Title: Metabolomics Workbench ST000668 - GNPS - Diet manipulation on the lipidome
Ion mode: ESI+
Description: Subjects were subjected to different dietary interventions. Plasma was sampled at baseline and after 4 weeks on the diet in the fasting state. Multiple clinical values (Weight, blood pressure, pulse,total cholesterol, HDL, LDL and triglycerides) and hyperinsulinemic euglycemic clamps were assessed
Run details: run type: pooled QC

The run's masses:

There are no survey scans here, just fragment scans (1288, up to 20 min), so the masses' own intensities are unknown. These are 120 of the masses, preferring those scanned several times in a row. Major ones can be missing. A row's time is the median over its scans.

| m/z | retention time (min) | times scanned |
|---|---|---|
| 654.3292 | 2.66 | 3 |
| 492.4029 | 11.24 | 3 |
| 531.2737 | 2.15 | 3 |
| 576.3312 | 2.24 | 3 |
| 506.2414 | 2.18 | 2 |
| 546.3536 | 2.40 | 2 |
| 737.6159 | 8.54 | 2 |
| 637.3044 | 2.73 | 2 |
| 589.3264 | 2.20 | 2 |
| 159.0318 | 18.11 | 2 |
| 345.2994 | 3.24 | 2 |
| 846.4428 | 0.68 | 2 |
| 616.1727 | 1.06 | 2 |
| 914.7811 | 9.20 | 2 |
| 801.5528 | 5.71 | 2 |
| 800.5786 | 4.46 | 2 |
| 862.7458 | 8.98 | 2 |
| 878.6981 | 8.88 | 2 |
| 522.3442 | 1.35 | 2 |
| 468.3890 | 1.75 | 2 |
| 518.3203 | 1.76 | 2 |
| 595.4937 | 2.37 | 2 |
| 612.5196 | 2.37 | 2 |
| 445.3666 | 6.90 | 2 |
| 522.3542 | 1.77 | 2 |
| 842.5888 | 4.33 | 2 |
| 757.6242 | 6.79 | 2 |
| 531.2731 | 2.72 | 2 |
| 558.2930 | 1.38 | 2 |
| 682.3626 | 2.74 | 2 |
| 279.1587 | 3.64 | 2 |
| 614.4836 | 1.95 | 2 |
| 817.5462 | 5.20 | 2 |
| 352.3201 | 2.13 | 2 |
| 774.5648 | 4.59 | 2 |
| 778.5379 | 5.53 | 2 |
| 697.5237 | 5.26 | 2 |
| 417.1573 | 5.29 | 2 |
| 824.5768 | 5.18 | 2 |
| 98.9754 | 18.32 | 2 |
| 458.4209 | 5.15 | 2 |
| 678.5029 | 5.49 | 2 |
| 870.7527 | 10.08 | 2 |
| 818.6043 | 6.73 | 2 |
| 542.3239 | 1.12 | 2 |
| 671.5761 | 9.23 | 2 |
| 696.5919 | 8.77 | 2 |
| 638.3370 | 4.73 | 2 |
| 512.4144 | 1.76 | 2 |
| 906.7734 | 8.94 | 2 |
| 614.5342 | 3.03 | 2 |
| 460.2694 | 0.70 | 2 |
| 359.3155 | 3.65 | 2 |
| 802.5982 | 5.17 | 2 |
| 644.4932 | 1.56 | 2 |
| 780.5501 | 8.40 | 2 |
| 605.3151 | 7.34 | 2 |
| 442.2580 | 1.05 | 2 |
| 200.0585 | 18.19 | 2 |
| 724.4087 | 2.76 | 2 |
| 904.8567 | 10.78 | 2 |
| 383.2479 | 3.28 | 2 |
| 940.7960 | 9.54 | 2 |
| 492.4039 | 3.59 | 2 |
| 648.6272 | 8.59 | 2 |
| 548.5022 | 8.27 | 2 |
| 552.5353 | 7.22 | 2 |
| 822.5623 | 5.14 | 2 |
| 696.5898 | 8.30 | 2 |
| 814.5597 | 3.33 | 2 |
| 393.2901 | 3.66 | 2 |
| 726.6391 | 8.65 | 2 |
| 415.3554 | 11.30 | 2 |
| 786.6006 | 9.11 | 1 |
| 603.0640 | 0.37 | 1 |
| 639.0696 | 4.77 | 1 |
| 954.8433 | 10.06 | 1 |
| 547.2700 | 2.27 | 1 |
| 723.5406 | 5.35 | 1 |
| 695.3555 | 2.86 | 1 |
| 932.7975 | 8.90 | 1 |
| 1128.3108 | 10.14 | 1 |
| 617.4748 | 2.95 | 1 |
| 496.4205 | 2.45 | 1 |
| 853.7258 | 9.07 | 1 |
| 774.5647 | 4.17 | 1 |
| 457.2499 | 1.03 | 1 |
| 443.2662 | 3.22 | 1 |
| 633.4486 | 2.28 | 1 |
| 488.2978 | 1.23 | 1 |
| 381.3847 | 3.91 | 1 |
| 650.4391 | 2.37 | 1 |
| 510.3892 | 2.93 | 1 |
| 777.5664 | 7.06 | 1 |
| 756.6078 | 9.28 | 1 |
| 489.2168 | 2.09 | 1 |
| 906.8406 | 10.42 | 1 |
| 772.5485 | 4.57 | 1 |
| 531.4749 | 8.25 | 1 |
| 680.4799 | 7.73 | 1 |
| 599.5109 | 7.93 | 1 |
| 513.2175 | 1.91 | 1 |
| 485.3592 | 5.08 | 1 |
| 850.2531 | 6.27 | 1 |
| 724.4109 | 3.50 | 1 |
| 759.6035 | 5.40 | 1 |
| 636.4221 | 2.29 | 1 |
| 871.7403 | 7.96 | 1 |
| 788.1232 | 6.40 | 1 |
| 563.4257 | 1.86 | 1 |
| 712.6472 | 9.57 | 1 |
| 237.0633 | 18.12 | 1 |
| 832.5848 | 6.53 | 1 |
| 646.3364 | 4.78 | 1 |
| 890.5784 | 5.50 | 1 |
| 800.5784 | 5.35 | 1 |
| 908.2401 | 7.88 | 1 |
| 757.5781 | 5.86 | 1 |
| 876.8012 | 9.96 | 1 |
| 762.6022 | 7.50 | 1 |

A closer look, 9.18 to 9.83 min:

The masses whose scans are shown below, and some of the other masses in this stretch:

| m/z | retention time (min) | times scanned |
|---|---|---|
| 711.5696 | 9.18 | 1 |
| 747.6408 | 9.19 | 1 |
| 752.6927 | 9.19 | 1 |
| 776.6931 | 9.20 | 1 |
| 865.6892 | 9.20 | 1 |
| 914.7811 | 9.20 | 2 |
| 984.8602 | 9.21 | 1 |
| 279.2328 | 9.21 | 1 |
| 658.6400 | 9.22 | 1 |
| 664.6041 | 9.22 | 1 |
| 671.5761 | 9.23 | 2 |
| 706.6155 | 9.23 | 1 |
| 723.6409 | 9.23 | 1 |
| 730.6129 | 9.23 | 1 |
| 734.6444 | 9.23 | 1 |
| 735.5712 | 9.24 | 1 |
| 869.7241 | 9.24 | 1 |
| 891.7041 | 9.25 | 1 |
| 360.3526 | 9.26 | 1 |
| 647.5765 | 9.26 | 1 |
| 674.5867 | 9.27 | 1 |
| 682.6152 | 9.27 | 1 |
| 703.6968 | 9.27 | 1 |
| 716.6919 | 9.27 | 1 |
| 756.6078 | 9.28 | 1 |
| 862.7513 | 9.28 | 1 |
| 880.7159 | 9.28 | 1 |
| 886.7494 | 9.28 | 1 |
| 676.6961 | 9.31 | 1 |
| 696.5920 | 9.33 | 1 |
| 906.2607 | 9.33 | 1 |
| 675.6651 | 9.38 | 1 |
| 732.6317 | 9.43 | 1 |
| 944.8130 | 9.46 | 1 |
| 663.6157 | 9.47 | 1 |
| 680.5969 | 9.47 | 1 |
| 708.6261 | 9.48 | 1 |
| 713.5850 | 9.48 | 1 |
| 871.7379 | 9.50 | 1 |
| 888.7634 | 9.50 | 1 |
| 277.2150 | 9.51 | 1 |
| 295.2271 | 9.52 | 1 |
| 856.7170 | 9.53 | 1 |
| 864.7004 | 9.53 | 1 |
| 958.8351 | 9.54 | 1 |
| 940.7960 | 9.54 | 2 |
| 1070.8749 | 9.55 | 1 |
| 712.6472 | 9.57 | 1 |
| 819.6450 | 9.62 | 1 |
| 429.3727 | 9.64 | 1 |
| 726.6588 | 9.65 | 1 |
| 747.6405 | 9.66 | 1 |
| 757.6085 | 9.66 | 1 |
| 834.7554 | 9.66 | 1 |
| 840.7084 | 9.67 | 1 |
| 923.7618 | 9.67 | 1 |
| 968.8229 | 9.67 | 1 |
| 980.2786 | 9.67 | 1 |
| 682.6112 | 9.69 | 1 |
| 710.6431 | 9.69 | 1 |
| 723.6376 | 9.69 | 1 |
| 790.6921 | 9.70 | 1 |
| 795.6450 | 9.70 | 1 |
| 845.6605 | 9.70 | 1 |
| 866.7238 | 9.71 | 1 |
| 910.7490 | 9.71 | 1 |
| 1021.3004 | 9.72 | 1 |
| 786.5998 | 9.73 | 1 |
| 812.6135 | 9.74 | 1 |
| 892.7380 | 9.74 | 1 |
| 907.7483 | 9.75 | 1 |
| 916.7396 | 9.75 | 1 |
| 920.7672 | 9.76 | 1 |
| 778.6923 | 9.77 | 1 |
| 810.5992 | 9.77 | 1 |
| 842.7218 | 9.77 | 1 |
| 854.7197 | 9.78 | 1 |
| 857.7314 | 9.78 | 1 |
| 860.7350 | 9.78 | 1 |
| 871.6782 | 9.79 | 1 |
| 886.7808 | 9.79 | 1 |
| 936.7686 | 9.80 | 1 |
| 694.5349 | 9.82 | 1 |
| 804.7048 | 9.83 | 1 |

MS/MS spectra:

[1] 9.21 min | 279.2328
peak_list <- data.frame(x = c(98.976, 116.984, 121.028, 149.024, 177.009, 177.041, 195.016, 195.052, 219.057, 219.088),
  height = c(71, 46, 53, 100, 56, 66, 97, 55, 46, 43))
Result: No confident formula. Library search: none.

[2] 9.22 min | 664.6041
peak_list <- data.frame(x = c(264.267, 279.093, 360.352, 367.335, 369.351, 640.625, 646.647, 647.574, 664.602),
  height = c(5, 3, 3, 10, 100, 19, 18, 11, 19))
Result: Lipid: CE 18:3 (C45H74O2, [M+NH4]+).
Peak assignments:
- 664.602: C45H78NO2+ (precursor)
- 647.574: C45H75O2+
- 369.351: C27H45+
- 367.335: C27H43+
- 264.267: C18H34N+

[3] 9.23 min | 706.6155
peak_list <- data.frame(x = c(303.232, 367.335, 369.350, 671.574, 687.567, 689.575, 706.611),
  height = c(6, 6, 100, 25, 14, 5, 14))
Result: [M+NH4]+ of CE 20:4;O, C47H76O3. (p = 0.98).
Peak assignments:
- 706.611: C47H80NO3+ (precursor)
- 671.574: C47H75O2+
- 369.350: C27H45+
- 367.335: C27H43+
- 303.232: C20H31O2+

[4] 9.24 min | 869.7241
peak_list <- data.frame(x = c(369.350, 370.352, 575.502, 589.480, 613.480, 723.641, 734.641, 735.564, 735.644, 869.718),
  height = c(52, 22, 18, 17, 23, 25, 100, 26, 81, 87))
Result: Best ion formula, uncertain: C55H97O7+. Another ion of the same compound would help confirm this. (p = 0.52).
Peak assignments:
- 869.718: C55H97O7+ (precursor)
- 735.644: C53H83O+
- 734.641: C46H86O6+•
- 723.641: C52H83O+
- 613.480: C39H65O5+
- 589.480: C37H65O5+
- 575.502: C37H67O4+
- 369.350: C27H45+

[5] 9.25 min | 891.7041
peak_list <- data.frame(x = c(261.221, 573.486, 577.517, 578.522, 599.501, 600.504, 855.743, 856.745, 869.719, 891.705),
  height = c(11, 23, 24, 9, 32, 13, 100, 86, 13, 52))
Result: Composition C55H96NaO7+; not identified further. Another ion of the same compound would help confirm this.

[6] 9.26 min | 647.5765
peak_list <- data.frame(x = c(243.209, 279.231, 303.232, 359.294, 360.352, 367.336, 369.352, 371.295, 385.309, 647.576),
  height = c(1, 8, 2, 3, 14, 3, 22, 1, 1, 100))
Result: Elutes with scan 2, and the two masses fit one molecule, C45H74O2, as [M+NH4]+ there and [M+H]+ here. Likely the lipid CE 18:3 (C45H74O2, [M+H]+). (p = 0.89).
Peak assignments:
- 647.576: C45H75O2+ (precursor)
- 371.295: C25H39O2+
- 369.352: C27H45+
- 367.336: C27H43+
- 359.294: C24H39O2+
- 303.232: C20H31O2+
- 279.231: C18H31O2+

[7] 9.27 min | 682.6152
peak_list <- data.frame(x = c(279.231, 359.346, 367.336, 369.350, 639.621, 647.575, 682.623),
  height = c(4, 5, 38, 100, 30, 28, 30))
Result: [M+NH4]+ of CE 18:2;O, C45H76O3. (p = 0.95).
Peak assignments:
- 647.575: C45H75O2+
- 369.350: C27H45+
- 367.336: C27H43+

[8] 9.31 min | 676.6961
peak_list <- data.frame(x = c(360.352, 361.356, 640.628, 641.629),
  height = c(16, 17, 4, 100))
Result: Reads as inorganic or metal-containing ion. (p = 0.80)

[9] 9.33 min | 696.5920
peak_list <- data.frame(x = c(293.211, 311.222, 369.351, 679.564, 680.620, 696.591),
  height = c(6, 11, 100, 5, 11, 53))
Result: Ion C45H78NO4+, likely [M+NH4]+ of C45H74O4; structure open. (p = 0.98). Likely class: Steroids and steroid derivatives.
Peak assignments:
- 696.591: C45H78NO4+ (precursor)
- 679.564: C45H75O4+
- 369.351: C27H45+
- 311.222: C18H31O4+
- 293.211: C18H29O3+

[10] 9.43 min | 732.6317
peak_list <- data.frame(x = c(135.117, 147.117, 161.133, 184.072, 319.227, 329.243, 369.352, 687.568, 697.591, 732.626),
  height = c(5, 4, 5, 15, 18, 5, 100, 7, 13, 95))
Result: Tentatively the lipid CE 22:5;O (C49H78O3, [M+NH4]+). (p = 0.58).
Peak assignments:
- 732.626: C49H82NO3+ (precursor)
- 697.591: C49H77O2+
- 687.568: C47H75O3+
- 369.352: C27H45+
- 319.227: C20H31O3+
- 161.133: C12H17+
- 135.117: C10H15+

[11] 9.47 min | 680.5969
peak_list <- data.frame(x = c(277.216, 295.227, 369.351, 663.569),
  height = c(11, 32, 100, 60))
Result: Ion C45H78NO3+, likely [M+NH4]+ of C45H74O3; structure open. (p = 1.00). Likely class: Steroids and steroid derivatives.
Peak assignments:
- 663.569: C45H75O3+
- 369.351: C27H45+
- 295.227: C18H31O3+
- 277.216: C18H29O2+
Chance of each structure for C45H74O3 [M+NH4]+:
- CCCCCc1oc(CCCCCCC(=O)OC2CCC3(C)C(=CCC4C3CCC3(C)C(C(C)CCCC(C)C)CCC43)C2)c(C)c1C (0.14)
- CCCc1oc(CCCCCCCCC(=O)OC2CCC3(C)C(=CCC4C3CCC3(C)C(C(C)CCCC(C)C)CCC43)C2)c(C)c1C (0.10)
- not listed (0.76)

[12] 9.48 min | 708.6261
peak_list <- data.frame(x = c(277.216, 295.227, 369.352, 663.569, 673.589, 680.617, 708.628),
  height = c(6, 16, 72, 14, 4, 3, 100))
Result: Tentatively CCCCCc1oc(CCCCCCCCC(=O)OC2CCC3(C)C(=CCC4C3CCC3(C)C(C(C)CCCC(C)C)CCC43)C2)c(C)c1C or a related isomer (C47H78O3, [M+NH4]+). (p = 0.52). Likely class: Steroids and steroid derivatives.
Peak assignments:
- 708.628: C47H82NO3+ (precursor)
- 673.589: C47H77O2+
- 663.569: C45H75O3+
- 369.352: C27H45+
- 295.227: C18H31O3+
- 277.216: C18H29O2+
Chance of each structure for C47H78O3 [M+NH4]+:
- CCCCCc1oc(CCCCCCCCC(=O)OC2CCC3(C)C(=CCC4C3CCC3(C)C(C(C)CCCC(C)C)CCC43)C2)c(C)c1C (0.07)
- CCCCCCc1cc(C)c(CCCCCCCCC(=O)OC2CCC3(C)C(=CCC4C3CCC3(C)C(C(C)CCCC(C)C)CCC43)C2)o1 (0.06)
- CCCc1oc(CCCCCCCCCCC(=O)OC2CCC3(C)C(=CCC4C3CCC3(C)C(C(C)CCCC(C)C)CCC43)C2)c(C)c1C (0.04)
- not listed (0.83)

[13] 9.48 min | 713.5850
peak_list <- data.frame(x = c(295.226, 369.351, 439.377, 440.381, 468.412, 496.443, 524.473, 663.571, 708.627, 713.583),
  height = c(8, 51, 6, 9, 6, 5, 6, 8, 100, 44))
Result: Appears at about the same time as scan 12, and the two masses fit one molecule, C47H78O3, as [M+NH4]+ there and [M+Na]+ here. So this ion is probably C47H78NaO3+.

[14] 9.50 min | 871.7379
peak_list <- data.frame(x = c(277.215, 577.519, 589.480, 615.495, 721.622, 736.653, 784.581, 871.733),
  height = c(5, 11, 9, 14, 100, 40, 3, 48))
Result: Composition C55H99O7+; not identified further. Another ion of the same compound would help confirm this.

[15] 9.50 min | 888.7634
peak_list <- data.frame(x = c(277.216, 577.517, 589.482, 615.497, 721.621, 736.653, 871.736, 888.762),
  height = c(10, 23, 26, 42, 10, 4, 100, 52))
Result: Ion C55H102NO7+, likely [M+NH4]+ of C55H98O7; structure open. (p = 0.99). Likely class: Glycerolipids.
Peak assignments:
- 888.762: C55H102NO7+ (precursor)
- 871.736: C55H99O7+
- 721.621: C44H83NO6+•
- 615.497: C39H67O5+
- 589.482: C37H65O5+
- 577.517: C37H69O4+
- 277.216: C18H29O2+

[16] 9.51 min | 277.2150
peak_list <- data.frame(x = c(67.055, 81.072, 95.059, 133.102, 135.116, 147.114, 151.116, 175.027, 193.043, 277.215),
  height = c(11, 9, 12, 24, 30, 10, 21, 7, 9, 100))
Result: Composition C18H29O2+; not identified further.

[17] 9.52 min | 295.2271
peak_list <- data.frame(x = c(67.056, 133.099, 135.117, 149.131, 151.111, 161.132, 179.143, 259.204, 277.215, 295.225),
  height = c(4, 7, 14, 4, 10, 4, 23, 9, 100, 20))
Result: Composition C18H31O3+; not identified further. (p = 1.00).
Peak assignments:
- 295.225: C18H31O3+ (precursor)
- 277.215: C18H29O2+
- 259.204: C18H27O+
- 179.143: C12H19O+
- 161.132: C12H17+
- 151.111: C10H15O+
- 135.117: C10H15+

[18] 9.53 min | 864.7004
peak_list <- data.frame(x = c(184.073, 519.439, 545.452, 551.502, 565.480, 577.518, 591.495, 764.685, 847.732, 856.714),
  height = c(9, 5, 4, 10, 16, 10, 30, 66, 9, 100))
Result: Best ion formula, uncertain: C55H94NO6+. This scan alone may not settle the call. (p = 0.67).
Peak assignments:
- 764.685: C51H90NO3+
- 591.495: C37H67O5+
- 577.518: C37H69O4+
- 565.480: C35H65O5+
- 551.502: C35H67O4+
- 519.439: C33H59O4+

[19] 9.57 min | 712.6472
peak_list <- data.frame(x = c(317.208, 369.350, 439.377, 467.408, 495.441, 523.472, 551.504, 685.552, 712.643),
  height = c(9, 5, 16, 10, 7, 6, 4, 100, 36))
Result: Best ion formula, uncertain: C43H86NO6+. This scan alone may not settle the call. Some main peaks are unassigned, so the spectrum may be mixed.

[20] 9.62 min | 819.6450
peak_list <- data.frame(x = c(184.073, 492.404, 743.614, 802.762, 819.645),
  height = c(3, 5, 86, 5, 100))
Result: Best ion formula, uncertain: C51H88NaO6+.

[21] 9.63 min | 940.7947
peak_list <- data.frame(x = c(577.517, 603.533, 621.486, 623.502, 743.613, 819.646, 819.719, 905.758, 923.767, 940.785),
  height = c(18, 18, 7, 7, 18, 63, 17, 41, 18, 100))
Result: Neutral losses: NH3 to 923.767, H2O + NH3 to 905.758. No confident formula. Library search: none.

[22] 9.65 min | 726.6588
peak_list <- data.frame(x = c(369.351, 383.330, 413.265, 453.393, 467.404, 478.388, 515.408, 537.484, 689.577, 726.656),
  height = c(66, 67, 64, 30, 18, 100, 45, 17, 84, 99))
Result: [M+NH4]+ of TG 41:0, C44H84O6 (rule-based lipid annotation).
Peak assignments:
- 726.656: C44H88NO6+ (precursor)
- 537.484: C34H65O4+
- 453.393: C28H53O4+
- 383.330: C27H43O+
- 369.351: C27H45+

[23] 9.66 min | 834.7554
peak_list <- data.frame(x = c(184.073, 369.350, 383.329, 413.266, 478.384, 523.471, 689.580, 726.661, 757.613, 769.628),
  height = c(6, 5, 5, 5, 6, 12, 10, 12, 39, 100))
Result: Best ion formula, uncertain: C52H100NO6+. Some main peaks are unassigned, so the spectrum may be mixed.

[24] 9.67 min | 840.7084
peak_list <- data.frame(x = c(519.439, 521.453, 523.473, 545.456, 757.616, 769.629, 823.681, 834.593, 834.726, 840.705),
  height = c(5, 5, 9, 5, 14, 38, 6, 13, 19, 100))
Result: Composition C53H94NO6+; not identified further. (p = 0.94).
Peak assignments:
- 840.705: C53H94NO6+ (precursor)
- 823.681: C53H91O6+
- 769.629: C49H85O6+
- 757.616: C47H83NO6+•
- 545.456: C35H61O4+
- 523.473: C33H63O4+
- 521.453: C33H61O4+
- 519.439: C33H59O4+

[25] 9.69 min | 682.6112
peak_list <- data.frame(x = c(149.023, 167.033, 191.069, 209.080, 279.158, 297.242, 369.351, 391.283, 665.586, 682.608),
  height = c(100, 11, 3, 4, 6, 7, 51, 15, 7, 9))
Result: Likely the lipid CE 18:2;O (C45H76O3, [M+NH4]+). (p = 0.88).
Peak assignments:
- 682.608: C45H80NO3+ (precursor)
- 665.586: C45H77O3+
- 369.351: C27H45+
- 297.242: C18H33O3+
- 149.023: C8H5O3+

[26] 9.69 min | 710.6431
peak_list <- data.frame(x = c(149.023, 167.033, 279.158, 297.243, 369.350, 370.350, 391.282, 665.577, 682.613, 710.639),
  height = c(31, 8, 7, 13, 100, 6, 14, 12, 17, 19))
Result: Tentatively the lipid CE 20:2;O (C47H80O3, [M+NH4]+). (p = 0.52).
Peak assignments:
- 710.639: C47H84NO3+ (precursor)
- 682.613: C45H80NO3+
- 369.350: C27H45+
- 297.243: C18H33O3+
- 149.023: C8H5O3+

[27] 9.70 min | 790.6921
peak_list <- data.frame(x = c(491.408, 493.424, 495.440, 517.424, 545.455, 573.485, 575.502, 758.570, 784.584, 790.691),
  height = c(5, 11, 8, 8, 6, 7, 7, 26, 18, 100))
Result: Lipid: TG 46:3 (C49H88O6, [M+NH4]+).
Peak assignments:
- 790.691: C49H92NO6+ (precursor)
- 575.502: C37H67O4+
- 573.485: C37H65O4+
- 545.455: C35H61O4+
- 517.424: C33H57O4+
- 495.440: C31H59O4+
- 493.424: C31H57O4+
- 491.408: C31H55O4+

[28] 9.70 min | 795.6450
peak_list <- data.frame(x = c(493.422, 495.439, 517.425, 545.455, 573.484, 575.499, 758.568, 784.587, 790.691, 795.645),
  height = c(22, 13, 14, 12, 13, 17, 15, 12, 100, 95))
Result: Elutes with scan 27, and together they fit one molecule, C49H88O6, as [M+NH4]+ there and [M+Na]+ here. So this ion is probably C49H88NaO6+.

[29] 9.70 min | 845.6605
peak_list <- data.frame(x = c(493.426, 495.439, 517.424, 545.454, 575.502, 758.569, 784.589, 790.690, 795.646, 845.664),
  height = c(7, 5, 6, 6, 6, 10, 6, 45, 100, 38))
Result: Best ion formula, uncertain: C53H90NaO6+.

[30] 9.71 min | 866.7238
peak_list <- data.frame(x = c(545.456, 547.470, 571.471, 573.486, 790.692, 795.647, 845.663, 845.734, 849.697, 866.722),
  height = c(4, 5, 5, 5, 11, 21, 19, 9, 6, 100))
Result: Composition C55H96NO6+; not identified further. (p = 0.96). Likely class: Glycerolipids.
Peak assignments:
- 866.722: C55H96NO6+ (precursor)
- 849.697: C55H93O6+
- 795.647: C51H87O6+
- 790.692: C49H92NO6+
- 573.486: C37H65O4+
- 571.471: C37H63O4+
- 547.470: C35H63O4+
- 545.456: C35H61O4+

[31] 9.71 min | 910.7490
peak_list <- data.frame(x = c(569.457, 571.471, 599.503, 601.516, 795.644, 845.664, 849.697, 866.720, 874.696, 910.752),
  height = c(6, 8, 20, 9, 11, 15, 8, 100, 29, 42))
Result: Best ion formula, uncertain: C57H100NO7+. Another ion of the same compound would help confirm this. (p = 0.67).
Peak assignments:
- 910.752: C57H100NO7+ (precursor)
- 866.720: C55H96NO6+
- 849.697: C55H93O6+
- 795.644: C51H87O6+
- 601.516: C39H69O4+
- 599.503: C39H67O4+
- 571.471: C37H63O4+
- 569.457: C37H61O4+

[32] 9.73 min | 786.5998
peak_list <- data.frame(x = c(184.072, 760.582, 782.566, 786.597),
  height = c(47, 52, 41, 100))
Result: Fragments are those of a phosphatidylcholine. Mass fits PC 36:2, C44H84NO8P, as [M+H]+.
Peak assignments:
- 786.597: C44H85NO8P+ (precursor)
- 760.582: C42H83NO8P+
- 184.072: C5H15NO4P+

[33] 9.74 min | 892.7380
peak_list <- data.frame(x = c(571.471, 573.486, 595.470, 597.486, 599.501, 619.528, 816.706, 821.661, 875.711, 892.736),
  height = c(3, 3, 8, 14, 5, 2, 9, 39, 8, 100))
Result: Composition C57H98NO6+; not identified further. (p = 0.99).
Peak assignments:
- 892.736: C57H98NO6+ (precursor)
- 875.711: C57H95O6+
- 821.661: C53H89O6+
- 816.706: C51H94NO6+
- 619.528: C39H71O5+
- 599.501: C39H67O4+
- 597.486: C39H65O4+
- 595.470: C39H63O4+
- 573.486: C37H65O4+
- 571.471: C37H63O4+

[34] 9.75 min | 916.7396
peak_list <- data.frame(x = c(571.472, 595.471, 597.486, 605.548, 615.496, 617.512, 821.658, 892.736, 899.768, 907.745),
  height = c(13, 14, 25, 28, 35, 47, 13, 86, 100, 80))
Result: Best ion formula, uncertain: C59H98NO6+.

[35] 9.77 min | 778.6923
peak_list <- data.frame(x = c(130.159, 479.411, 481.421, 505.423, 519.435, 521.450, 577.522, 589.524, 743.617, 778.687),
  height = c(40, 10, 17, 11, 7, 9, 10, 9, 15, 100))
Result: Best ion formula, uncertain: C48H92NO6+. (p = 0.83). Likely class: Glycerolipids.
Peak assignments:
- 778.687: C48H92NO6+ (precursor)
- 577.522: C37H69O4+
- 505.423: C32H57O4+
- 479.411: C30H55O4+

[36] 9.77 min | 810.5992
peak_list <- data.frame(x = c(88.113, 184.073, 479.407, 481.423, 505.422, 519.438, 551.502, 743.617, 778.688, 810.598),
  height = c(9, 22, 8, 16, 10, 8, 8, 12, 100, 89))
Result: Composition C46H85NO8P+; not identified further.

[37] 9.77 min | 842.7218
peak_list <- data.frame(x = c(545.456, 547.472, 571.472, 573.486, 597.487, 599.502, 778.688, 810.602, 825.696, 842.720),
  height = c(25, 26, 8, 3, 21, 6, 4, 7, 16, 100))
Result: Level 3: TG 50:5 | C53H92O6 | [M+NH4]+. Sum composition; the individual chains are not resolved.
Peak assignments:
- 842.720: C53H96NO6+ (precursor)
- 825.696: C53H93O6+
- 778.688: C48H92NO6+
- 599.502: C39H67O4+
- 597.487: C39H65O4+
- 573.486: C37H65O4+
- 571.472: C37H63O4+
- 547.472: C35H63O4+
- 545.456: C35H61O4+

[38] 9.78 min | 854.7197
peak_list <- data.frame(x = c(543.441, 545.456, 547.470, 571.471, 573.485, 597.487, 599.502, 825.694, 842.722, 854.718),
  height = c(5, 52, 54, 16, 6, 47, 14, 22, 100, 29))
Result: Composition C54H96NO6+; not identified further. (p = 0.99). Likely class: Glycerolipids.
Peak assignments:
- 854.718: C54H96NO6+ (precursor)
- 825.694: C53H93O6+
- 599.502: C39H67O4+
- 597.487: C39H65O4+
- 573.485: C37H65O4+
- 571.471: C37H63O4+
- 547.470: C35H63O4+
- 545.456: C35H61O4+
- 543.441: C35H59O4+

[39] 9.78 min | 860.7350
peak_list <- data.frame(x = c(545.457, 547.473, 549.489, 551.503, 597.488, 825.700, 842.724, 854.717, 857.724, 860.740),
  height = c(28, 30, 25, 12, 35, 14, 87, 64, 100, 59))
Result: Neutral losses: H2O to 842.724, H2O + NH3 to 825.700. No confident formula. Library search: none.

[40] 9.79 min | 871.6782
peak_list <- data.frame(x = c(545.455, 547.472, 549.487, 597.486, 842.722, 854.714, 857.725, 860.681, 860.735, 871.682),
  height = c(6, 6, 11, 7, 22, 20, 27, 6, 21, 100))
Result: Composition C55H92NaO6+; not identified further. Another ion of the same compound would help confirm this.

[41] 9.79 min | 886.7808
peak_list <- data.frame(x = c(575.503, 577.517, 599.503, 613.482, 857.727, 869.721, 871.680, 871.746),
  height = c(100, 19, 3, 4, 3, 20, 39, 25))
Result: Level 3: TG 53:4 | C56H100O6 | [M+NH4]+.
Peak assignments:
- 577.517: C37H69O4+
- 575.503: C37H67O4+

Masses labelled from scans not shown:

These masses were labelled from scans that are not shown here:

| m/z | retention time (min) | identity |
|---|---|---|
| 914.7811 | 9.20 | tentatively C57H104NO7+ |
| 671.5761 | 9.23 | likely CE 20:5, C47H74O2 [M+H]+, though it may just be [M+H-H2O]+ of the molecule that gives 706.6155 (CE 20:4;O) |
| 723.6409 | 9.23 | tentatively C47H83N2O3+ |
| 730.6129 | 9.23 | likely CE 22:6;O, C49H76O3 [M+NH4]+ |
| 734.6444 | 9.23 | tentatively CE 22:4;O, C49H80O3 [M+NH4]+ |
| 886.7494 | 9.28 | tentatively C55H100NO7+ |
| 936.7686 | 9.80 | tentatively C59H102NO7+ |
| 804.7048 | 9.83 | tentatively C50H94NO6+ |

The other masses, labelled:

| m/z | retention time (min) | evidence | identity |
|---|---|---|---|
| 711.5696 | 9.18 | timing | probably [M+Na]+ of the molecule that gives 706.6155 (CE 20:4;O) |
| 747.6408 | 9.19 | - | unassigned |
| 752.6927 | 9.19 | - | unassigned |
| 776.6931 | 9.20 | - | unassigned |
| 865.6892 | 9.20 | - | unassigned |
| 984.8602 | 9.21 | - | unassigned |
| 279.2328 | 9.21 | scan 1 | unassigned |
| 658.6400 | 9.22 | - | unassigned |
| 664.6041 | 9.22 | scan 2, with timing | probably [M+NH4]+ of the molecule that gives 647.5765 (likely CE 18:3) |
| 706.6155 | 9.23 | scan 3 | CE 20:4;O, C47H76O3 [M+NH4]+ |
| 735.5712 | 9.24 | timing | probably [M+Na]+ of the molecule that gives 730.6129 (likely CE 22:6;O) |
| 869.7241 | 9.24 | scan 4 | tentatively C55H97O7+ |
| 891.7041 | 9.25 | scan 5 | probably C55H96NaO7+ |
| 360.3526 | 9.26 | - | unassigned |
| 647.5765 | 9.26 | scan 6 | likely CE 18:3, C45H74O2 [M+H]+ |
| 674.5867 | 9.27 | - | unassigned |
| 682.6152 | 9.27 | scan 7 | CE 18:2;O, C45H76O3 [M+NH4]+ |
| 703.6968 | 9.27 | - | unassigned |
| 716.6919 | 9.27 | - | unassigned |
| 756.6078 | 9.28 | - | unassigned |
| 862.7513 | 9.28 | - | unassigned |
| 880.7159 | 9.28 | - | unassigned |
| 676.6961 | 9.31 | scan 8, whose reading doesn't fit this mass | unassigned |
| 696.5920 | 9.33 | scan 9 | probably C45H74O4 [M+NH4]+ |
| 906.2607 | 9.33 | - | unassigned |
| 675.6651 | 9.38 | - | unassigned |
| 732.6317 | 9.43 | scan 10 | tentatively CE 22:5;O, C49H78O3 [M+NH4]+ |
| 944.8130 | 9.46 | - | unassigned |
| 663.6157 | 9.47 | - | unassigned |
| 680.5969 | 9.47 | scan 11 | probably C45H74O3 [M+NH4]+ |
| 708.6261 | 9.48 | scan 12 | tentatively CCCCCc1oc(CCCCCCCCC(=O)OC2CCC3(C)C(=CCC4C3CCC3(C)C(C(C)CCCC(C)C)CCC43)C2)c(C)c1C or an isomer, C47H78O3 [M+NH4]+ |
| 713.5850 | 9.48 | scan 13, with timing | probably [M+Na]+ of the molecule that gives 708.6261 (C47H78O3) |
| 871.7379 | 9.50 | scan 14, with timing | probably [M+H]+ of the molecule that gives 888.7634 (C55H98O7) |
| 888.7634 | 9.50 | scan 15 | probably C55H98O7 [M+NH4]+ |
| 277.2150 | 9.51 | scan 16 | probably C18H29O2+ |
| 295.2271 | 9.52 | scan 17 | C18H31O3+ |
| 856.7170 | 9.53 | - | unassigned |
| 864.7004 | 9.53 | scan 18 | tentatively C55H94NO6+ |
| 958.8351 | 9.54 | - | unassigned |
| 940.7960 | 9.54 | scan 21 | unassigned |
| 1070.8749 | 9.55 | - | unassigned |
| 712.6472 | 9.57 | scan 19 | tentatively C43H86NO6+ (the spectrum may be mixed) |
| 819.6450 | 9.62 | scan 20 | tentatively C51H88NaO6+ |
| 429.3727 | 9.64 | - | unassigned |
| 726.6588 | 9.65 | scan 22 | TG 41:0, C44H84O6 [M+NH4]+ |
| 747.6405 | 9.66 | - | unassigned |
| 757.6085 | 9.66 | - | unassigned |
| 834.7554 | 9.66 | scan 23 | tentatively C52H100NO6+ (the spectrum may be mixed) |
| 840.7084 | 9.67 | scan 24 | C53H94NO6+ |
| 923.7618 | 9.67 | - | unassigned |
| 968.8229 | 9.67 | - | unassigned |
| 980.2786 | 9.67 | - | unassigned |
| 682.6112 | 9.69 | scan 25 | likely CE 18:2;O, C45H76O3 [M+NH4]+ |
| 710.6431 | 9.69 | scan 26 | tentatively CE 20:2;O, C47H80O3 [M+NH4]+ |
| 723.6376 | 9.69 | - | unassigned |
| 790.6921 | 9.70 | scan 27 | TG 46:3, C49H88O6 [M+NH4]+ |
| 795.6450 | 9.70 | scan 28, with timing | probably [M+Na]+ of the molecule that gives 790.6921 (TG 46:3) |
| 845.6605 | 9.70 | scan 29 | tentatively C53H90NaO6+ |
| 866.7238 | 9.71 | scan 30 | C55H96NO6+ |
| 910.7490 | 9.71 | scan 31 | tentatively C57H100NO7+ |
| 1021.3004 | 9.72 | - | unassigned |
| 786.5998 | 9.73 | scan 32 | PC 36:2, C44H84NO8P [M+H]+ |
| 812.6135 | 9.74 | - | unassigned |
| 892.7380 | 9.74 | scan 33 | C57H98NO6+ |
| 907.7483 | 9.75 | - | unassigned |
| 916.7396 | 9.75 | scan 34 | tentatively C59H98NO6+ |
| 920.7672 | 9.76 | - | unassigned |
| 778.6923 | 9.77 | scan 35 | tentatively C48H92NO6+ |
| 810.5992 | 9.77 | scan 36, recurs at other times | probably C46H85NO8P+ (perhaps background, or a peak's tail) |
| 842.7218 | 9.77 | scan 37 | TG 50:5, C53H92O6 [M+NH4]+ |
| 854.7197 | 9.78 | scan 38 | C54H96NO6+ |
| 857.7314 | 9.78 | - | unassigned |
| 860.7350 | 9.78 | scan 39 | unassigned |
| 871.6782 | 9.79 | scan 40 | probably C55H92NaO6+ |
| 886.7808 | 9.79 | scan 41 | TG 53:4, C56H100O6 [M+NH4]+ |
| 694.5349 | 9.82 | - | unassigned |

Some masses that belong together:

- At 9.23 min, 2 masses probably come from one molecule, CE 20:4;O (C47H76O3): 706.6155 [M+NH4]+ and 711.5696 [M+Na]+.
- At 9.23 min, 2 masses probably come from one molecule, likely CE 22:6;O (C49H76O3): 730.6129 [M+NH4]+ and 735.5712 [M+Na]+.
- At 9.26 min, 2 masses probably come from one molecule, likely CE 18:3 (C45H74O2): 647.5765 [M+H]+ and 664.6041 [M+NH4]+.
- At 9.48 min, 2 masses probably come from one molecule, tentatively CCCCCc1oc(CCCCCCCCC(=O)OC2CCC3(C)C(=CCC4C3CCC3(C)C(C(C)CCCC(C)C)CCC43)C2)c(C)c1C or an isomer (C47H78O3): 708.6261 [M+NH4]+ and 713.5850 [M+Na]+.
- At 9.50 min, 2 masses probably come from one molecule, C55H98O7: 888.7634 [M+NH4]+ and 871.7379 [M+H]+.
- At 9.70 min, 2 masses probably come from one molecule, TG 46:3 (C49H88O6): 790.6921 [M+NH4]+ and 795.6450 [M+Na]+.